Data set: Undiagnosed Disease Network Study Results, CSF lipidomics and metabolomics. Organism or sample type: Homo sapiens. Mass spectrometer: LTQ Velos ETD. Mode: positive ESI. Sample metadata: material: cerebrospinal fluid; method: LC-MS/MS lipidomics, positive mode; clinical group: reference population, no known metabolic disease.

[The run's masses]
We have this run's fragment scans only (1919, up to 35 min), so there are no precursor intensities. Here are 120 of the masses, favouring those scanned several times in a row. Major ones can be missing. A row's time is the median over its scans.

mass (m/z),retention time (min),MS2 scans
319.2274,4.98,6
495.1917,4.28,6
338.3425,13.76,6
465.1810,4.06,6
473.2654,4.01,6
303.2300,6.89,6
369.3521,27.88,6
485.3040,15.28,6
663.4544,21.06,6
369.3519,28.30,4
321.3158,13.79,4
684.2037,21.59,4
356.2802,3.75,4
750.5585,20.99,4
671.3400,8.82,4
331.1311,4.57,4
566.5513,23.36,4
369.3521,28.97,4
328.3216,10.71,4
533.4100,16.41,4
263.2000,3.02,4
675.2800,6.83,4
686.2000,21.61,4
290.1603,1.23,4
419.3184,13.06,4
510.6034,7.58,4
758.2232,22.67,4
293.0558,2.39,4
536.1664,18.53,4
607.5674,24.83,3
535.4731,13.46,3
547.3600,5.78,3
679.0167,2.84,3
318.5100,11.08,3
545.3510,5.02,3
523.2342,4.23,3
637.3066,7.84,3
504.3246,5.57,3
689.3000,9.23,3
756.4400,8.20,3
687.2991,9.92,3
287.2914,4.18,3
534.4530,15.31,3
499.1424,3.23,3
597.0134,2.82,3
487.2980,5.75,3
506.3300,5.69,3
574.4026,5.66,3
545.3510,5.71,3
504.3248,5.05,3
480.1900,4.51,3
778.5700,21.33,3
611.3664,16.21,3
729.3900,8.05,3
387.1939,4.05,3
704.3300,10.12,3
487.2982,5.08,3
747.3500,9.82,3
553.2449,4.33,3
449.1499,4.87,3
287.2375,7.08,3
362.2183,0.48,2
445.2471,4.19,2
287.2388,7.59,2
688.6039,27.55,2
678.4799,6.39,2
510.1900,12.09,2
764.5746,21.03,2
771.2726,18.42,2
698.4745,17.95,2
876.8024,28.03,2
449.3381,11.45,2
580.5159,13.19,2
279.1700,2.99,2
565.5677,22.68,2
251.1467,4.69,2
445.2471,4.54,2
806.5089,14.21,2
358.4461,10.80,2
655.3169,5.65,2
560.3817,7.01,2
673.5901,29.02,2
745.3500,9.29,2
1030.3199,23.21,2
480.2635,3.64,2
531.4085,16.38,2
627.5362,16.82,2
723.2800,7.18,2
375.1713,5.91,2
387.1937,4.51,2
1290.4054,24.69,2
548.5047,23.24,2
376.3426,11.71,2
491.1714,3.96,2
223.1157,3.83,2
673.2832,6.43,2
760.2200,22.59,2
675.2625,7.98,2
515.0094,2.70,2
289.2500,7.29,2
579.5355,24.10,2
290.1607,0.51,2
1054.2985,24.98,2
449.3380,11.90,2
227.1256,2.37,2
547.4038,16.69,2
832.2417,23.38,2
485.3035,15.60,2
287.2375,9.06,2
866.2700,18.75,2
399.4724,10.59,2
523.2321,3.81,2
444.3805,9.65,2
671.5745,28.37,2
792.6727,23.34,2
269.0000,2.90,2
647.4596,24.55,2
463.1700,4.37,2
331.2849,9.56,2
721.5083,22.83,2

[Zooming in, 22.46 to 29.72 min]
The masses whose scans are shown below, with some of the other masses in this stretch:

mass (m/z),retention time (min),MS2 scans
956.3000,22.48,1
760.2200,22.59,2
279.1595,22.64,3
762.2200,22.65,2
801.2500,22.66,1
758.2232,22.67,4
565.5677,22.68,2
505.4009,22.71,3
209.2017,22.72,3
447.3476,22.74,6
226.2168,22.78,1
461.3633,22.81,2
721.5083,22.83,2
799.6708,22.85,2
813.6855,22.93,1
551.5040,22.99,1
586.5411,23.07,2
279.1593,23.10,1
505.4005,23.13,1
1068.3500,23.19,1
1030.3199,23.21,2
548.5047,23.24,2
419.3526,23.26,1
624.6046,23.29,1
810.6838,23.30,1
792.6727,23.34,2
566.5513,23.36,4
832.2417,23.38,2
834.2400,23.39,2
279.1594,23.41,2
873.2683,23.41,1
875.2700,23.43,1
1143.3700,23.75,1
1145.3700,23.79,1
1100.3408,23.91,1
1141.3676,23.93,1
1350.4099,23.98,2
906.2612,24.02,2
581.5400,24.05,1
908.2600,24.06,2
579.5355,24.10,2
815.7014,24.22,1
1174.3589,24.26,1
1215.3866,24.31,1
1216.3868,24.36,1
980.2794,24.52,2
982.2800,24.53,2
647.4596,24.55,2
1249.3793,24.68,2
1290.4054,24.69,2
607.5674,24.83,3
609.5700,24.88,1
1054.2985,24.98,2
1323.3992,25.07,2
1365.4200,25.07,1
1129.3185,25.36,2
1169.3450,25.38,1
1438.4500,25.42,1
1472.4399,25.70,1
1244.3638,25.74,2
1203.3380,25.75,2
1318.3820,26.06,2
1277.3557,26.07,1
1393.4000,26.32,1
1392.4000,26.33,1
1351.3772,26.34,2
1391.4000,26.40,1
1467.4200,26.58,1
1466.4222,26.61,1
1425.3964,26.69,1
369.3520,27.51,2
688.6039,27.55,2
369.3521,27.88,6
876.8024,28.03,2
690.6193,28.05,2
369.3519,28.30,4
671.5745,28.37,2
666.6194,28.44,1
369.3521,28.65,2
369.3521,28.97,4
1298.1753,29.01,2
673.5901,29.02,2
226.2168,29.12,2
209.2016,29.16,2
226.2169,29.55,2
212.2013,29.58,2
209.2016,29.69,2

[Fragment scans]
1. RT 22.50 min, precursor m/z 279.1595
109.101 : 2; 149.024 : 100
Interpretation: [M+H]+ of C16H22O4; a weak lead is Dibutyl phthalate, CCCCOC(=O)c1ccccc1C(=O)OCCCC or something close to it. Confidence 0.52.
Annotated peaks:
  149.024 C8H5O3+

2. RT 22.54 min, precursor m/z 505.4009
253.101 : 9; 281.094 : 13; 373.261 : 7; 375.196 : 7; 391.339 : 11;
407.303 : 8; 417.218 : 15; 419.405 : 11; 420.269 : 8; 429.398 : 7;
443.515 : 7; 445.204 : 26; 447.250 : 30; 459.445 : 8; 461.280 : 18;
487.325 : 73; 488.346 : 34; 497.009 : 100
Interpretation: Ion formula probably C30H53N2O4+. A better scan would help confirm this.

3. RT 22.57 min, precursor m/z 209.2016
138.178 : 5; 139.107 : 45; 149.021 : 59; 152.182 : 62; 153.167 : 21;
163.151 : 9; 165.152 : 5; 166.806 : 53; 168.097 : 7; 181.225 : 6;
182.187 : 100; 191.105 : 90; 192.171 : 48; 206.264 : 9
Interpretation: Composition C13H25N2+; not identified further. A better scan would help confirm this.

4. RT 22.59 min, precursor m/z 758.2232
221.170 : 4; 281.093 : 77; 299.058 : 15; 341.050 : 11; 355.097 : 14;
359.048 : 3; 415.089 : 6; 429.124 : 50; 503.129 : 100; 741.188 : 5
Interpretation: Likely siloxane background ion. A better scan would help confirm this. Confidence 0.93.

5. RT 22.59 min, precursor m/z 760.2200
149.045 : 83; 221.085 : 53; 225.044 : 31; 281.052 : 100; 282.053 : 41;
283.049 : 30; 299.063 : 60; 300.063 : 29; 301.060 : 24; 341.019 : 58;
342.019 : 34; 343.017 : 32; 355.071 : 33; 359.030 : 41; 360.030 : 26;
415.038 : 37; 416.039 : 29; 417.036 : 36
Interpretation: Fragments with one fitting formula: 149.045 C5H9O5+.

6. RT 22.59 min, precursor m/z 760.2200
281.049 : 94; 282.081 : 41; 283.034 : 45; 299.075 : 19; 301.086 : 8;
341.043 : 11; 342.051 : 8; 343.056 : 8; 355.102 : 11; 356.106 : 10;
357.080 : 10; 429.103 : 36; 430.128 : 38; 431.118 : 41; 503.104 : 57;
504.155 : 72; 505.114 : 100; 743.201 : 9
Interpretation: Likely siloxane background ion. A better scan would help confirm this. Confidence 0.93.

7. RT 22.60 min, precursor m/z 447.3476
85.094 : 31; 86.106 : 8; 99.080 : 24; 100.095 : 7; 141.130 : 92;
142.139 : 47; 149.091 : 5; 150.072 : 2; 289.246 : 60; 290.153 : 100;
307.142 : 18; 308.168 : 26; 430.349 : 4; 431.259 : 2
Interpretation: Ion formula probably C28H47O4+. Some main peaks are unassigned, so the spectrum may be mixed.

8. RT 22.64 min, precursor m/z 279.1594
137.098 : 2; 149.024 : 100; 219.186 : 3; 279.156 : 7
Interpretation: [M+H]+ of C16H22O4; a weak lead is Dibutyl phthalate, CCCCOC(=O)c1ccccc1C(=O)OCCCC or something close to it. Confidence 0.52.
Annotated peaks:
  149.024 C8H5O3+

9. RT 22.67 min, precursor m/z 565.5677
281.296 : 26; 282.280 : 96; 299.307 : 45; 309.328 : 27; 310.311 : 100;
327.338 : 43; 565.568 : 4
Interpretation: [M+H]+ of C36H72N2O2; probably N-[2-(hexadecanoylamino)ethyl]octadecanamide, CCCCCCCCCCCCCCCCCC(=O)NCCNC(=O)CCCCCCCCCCCCCCC or a near isomer. Confidence 0.73. Likely class: Fatty Acyls.
Annotated peaks:
  565.568 precursor
  327.338 C20H43N2O+
  310.311 C20H40NO+
  309.328 C20H41N2+
  299.307 C18H39N2O+
  282.280 C18H36NO+
  281.296 C18H37N2+

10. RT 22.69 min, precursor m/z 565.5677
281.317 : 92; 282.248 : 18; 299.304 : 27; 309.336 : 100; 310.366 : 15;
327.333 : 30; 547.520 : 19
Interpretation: Ion formula probably C36H73N2O2+. A better scan would help confirm this. Some main peaks are unassigned, so the spectrum may be mixed.

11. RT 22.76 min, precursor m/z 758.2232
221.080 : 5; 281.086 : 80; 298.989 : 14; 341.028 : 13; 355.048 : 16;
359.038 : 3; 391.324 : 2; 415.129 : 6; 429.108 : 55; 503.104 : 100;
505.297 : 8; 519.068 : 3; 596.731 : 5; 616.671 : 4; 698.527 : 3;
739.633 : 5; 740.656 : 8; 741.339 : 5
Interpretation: Likely siloxane background ion. A better scan would help confirm this. Confidence 0.93.

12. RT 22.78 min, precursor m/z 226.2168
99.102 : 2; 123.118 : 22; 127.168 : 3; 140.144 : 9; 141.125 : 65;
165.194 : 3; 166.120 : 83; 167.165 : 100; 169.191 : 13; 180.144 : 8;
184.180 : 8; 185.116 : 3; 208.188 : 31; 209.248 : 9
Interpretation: Ion formula probably C14H28NO+. A better scan would help confirm this.

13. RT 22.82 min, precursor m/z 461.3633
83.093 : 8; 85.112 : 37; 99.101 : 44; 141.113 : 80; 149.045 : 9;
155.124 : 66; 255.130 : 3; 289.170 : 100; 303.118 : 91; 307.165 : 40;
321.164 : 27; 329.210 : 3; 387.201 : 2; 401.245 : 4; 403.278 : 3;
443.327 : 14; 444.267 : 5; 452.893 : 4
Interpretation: Composition C29H49O4+; not identified further. A better scan would help confirm this. Some main peaks are unassigned, so the spectrum may be mixed.

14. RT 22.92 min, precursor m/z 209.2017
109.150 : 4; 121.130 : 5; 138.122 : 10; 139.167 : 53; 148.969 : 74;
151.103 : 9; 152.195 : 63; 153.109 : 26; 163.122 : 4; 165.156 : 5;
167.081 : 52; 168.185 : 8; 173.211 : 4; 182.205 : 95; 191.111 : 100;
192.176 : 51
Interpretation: Composition C13H25N2+; not identified further. A better scan would help confirm this.

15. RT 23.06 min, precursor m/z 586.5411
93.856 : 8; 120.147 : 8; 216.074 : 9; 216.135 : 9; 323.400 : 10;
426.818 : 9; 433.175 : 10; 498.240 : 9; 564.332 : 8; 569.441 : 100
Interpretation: Ion formula probably C35H72NO5+. A better scan would help confirm this.

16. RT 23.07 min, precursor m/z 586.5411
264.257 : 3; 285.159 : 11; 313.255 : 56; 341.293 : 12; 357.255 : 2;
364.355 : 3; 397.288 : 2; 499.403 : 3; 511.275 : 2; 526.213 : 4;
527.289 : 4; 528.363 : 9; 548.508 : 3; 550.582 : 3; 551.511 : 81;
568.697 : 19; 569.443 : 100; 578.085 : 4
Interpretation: Ion formula probably C35H72NO5+.

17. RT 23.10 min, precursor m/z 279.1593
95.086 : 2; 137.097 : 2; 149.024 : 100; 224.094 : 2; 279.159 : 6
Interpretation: [M+H]+ of C16H22O4; a weak lead is Dibutyl phthalate, CCCCOC(=O)c1ccccc1C(=O)OCCCC or something close to it. Confidence 0.52.
Annotated peaks:
  279.159 precursor
  149.024 C8H5O3+

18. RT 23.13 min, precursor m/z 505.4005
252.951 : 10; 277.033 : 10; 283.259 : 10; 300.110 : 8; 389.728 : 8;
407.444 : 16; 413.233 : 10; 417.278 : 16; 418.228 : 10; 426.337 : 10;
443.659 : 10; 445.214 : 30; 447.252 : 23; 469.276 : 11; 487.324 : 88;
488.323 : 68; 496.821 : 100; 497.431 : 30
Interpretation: Ion formula probably C30H53N2O4+. A better scan would help confirm this.

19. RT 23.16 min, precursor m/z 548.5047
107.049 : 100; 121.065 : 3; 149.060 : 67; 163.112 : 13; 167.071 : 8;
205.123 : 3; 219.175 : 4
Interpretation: [M+NH4]+ of C35H62O3; probably Irganox 1076, CCCCCCCCCCCCCCCCCCOC(=O)CCc1cc(C(C)(C)C)c(O)c(C(C)(C)C)c1 or a near isomer. Confidence 0.82. Likely class: Fatty Acyls.
Annotated peaks:
  167.071 C9H11O3+
  163.112 C11H15O+
  149.060 C9H9O2+
  107.049 C7H7O+

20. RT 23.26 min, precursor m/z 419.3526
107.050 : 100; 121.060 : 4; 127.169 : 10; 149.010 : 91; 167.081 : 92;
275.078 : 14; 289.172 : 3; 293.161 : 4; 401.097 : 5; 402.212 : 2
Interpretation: Ion formula probably C27H47O3+. A better scan would help confirm this. Some main peaks are unassigned, so the spectrum may be mixed.

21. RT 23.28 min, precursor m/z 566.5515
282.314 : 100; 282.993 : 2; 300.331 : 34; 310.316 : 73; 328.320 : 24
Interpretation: Ion formula probably C36H72NO3+. A better scan would help confirm this.

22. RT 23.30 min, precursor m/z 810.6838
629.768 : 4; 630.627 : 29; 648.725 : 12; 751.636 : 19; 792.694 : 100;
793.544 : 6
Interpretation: Ion formula probably C48H92NO8+. Some main peaks are unassigned, so the spectrum may be mixed.

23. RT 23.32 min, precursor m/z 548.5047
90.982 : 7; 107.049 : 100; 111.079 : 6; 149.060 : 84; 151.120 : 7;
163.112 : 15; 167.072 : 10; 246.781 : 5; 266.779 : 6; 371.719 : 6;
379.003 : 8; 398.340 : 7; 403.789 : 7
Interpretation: [M+NH4]+ of C35H62O3; a weak lead is Irganox 1076, CCCCCCCCCCCCCCCCCCOC(=O)CCc1cc(C(C)(C)C)c(O)c(C(C)(C)C)c1 or something close to it. Confidence 0.62. Likely class: Fatty Acyls. A better scan would help confirm this.
Annotated peaks:
  163.112 C11H15O+
  149.060 C9H9O2+
  107.049 C7H7O+

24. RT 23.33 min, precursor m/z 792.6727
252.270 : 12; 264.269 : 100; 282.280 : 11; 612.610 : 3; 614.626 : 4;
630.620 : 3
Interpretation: Probably HexCer 42:2;O2, C48H91NO8, as [M+H-H2O]+. Confidence 0.73.
Annotated peaks:
  614.626 C42H80NO+
  282.280 C18H36NO+
  264.269 C18H34N+
  252.270 C17H34N+

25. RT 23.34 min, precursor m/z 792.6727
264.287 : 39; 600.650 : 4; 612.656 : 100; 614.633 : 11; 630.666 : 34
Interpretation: Composition C48H90NO7+; not identified further. A better scan would help confirm this.

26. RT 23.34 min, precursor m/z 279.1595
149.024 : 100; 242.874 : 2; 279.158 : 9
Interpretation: Ion C16H23O4+, likely [M+H]+ of C16H22O4; structure open. Confidence 0.88. Likely class: Benzene and substituted derivatives.
Annotated peaks:
  279.158 precursor
  149.024 C8H5O3+
Structure candidates for C16H22O4 [M+H]+, most likely first:
  Dibutyl phthalate, CCCCOC(=O)c1ccccc1C(=O)OCCCC (0.34)
  Diisobutyl phthalate, CC(C)COC(=O)c1ccccc1C(=O)OCC(C)C (0.07)
  Octyl hydrogen phthalate, CCCCCCCCOC(=O)c1ccccc1C(=O)O (0.06)
  not listed (0.53)

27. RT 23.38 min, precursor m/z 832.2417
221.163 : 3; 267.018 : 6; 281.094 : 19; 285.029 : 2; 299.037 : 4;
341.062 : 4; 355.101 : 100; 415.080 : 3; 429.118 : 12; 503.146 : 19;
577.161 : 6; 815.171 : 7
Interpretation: Likely siloxane background ion. A better scan would help confirm this. Confidence 0.93.

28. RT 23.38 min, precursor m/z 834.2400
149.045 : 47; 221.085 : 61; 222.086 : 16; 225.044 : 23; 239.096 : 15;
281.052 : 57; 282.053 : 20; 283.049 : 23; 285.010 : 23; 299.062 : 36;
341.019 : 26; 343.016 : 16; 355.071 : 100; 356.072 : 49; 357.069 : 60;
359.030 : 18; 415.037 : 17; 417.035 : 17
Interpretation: Fragments with one fitting formula: 149.045 C5H9O5+.

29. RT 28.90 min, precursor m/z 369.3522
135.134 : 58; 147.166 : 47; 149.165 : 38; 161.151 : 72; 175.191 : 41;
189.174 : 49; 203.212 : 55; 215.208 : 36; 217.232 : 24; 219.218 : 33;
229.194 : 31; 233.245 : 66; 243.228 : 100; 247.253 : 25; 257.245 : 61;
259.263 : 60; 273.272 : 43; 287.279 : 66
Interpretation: Ion formula probably C27H45+. A better scan would help confirm this. Some main peaks are unassigned, so the spectrum may be mixed.

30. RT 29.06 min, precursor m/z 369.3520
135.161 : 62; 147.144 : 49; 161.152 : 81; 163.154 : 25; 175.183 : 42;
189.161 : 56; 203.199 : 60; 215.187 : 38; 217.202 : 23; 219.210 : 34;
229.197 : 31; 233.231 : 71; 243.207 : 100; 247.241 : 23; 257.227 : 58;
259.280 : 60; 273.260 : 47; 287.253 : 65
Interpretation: Ion formula probably C27H45+. A better scan would help confirm this. Some main peaks are unassigned, so the spectrum may be mixed.

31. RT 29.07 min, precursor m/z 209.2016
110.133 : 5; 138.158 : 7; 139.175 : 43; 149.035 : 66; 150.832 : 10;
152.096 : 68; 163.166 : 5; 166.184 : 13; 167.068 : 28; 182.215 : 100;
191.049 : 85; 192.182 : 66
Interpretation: Ion formula probably C13H25N2+. A better scan would help confirm this.

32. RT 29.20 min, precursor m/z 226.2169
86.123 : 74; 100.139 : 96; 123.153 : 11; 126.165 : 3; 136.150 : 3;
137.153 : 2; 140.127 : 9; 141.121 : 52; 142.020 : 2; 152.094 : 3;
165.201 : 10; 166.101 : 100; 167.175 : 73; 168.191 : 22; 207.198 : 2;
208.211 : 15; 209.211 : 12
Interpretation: Ion formula probably C14H28NO+. A better scan would help confirm this.

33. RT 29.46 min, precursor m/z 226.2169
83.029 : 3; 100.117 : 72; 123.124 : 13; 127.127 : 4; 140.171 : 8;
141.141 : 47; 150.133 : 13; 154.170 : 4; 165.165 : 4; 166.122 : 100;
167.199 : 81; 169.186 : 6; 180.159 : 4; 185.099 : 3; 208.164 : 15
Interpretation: Ion formula probably C14H28NO+. A better scan would help confirm this.

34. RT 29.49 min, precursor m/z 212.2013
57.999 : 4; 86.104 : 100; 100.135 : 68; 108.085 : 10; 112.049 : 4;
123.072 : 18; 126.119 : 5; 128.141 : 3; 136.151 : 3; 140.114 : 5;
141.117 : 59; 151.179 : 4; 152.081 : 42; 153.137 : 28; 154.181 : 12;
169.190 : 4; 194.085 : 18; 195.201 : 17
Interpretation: Ion formula probably C13H26NO+. Some main peaks are unassigned, so the spectrum may be mixed.

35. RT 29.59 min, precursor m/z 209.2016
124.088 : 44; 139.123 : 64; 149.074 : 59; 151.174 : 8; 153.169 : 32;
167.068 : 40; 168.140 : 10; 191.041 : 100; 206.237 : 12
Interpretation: Ion formula probably C13H25N2+. A better scan would help confirm this.

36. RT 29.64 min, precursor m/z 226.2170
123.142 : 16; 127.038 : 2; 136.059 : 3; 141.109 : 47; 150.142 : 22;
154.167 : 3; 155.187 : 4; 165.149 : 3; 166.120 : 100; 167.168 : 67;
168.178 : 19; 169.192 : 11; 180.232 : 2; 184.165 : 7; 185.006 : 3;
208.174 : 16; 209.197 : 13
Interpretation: Ion formula probably C14H28NO+. A better scan would help confirm this.

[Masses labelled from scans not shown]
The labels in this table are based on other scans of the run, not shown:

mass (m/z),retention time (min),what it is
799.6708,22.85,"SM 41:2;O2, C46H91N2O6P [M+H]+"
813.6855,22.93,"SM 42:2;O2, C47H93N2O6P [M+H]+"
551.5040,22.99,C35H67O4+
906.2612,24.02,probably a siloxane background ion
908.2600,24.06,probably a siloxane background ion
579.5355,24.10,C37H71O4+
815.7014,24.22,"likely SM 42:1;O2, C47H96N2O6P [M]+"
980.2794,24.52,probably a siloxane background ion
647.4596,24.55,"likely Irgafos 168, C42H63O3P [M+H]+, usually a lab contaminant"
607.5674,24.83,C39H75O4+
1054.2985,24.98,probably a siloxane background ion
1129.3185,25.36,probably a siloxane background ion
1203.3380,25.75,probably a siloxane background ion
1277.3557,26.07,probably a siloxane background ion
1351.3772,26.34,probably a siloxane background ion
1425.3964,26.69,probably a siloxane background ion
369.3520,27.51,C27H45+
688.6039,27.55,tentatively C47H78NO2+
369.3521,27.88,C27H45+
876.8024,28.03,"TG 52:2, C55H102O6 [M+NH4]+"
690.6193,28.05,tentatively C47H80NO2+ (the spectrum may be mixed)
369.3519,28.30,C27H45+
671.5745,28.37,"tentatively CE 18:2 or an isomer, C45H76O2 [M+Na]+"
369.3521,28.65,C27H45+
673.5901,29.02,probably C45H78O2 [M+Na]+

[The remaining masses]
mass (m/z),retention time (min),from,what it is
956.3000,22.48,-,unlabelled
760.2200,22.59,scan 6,probably a siloxane background ion
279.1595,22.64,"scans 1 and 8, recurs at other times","tentatively Dibutyl phthalate or an isomer, C16H22O4 [M+H]+, usually a lab contaminant (perhaps background, or a peak's tail)"
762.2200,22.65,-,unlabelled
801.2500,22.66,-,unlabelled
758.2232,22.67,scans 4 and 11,probably a siloxane background ion
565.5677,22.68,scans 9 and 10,"likely N-[2-(hexadecanoylamino)ethyl]octadecanamide or an isomer, C36H72N2O2 [M+H]+, usually a lab contaminant"
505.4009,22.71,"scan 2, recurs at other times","tentatively C30H53N2O4+ (perhaps background, or a peak's tail)"
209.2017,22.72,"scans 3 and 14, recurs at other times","probably C13H25N2+ (perhaps background, or a peak's tail)"
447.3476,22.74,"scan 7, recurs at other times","tentatively C28H47O4+ (the spectrum may be mixed) (perhaps background, or a peak's tail)"
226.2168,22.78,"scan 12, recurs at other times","tentatively C14H28NO+ (perhaps background, or a peak's tail)"
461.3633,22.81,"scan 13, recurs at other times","probably C29H49O4+ (the spectrum may be mixed) (perhaps background, or a peak's tail)"
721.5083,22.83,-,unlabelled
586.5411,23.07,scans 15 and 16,tentatively C35H72NO5+
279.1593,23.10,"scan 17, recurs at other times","tentatively Dibutyl phthalate or an isomer, C16H22O4 [M+H]+, usually a lab contaminant (perhaps background, or a peak's tail)"
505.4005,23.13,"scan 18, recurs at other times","tentatively C30H53N2O4+ (perhaps background, or a peak's tail)"
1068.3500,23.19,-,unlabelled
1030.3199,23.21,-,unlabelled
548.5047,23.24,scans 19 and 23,"likely Irganox 1076 or an isomer, C35H62O3 [M+NH4]+, usually a lab contaminant"
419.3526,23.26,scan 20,tentatively C27H47O3+ (the spectrum may be mixed)
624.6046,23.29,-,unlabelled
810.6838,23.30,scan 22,tentatively C48H92NO8+ (the spectrum may be mixed)
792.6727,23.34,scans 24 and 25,"likely HexCer 42:2;O2, C48H91NO8 [M+H-H2O]+"
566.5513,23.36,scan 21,tentatively C36H72NO3+
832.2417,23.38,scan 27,probably a siloxane background ion
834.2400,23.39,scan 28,unlabelled
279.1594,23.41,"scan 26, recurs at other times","probably C16H22O4 [M+H]+ (perhaps background, or a peak's tail)"
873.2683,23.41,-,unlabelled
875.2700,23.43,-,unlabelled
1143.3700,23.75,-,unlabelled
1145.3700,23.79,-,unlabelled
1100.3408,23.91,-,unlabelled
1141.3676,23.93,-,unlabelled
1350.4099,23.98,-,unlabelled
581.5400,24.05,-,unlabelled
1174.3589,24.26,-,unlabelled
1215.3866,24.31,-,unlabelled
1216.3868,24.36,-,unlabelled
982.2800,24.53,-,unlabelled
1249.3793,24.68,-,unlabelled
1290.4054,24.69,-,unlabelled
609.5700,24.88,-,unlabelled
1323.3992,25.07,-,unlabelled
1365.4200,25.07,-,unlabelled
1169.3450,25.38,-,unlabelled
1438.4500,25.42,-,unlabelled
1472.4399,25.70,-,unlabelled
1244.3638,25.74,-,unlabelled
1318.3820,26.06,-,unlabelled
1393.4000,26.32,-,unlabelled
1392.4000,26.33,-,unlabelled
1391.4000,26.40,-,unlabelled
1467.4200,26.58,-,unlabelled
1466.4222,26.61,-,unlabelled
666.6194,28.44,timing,probably [M+NH4]+ of the molecule that gives 671.5745 (tentatively CE 18:2 or an isomer)
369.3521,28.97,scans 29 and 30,tentatively C27H45+ (the spectrum may be mixed)
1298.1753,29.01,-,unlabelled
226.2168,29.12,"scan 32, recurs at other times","tentatively C14H28NO+ (perhaps background, or a peak's tail)"
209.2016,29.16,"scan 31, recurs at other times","tentatively C13H25N2+ (perhaps background, or a peak's tail)"
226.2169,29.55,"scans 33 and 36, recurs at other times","tentatively C14H28NO+ (perhaps background, or a peak's tail)"
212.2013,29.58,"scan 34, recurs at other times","tentatively C13H26NO+ (the spectrum may be mixed) (perhaps background, or a peak's tail)"
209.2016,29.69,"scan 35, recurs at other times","tentatively C13H25N2+ (perhaps background, or a peak's tail)"

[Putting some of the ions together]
- At 28.37 min, 2 masses probably come from one molecule, tentatively CE 18:2 or an isomer (C45H76O2): 671.5745 [M+Na]+ and 666.6194 [M+NH4]+.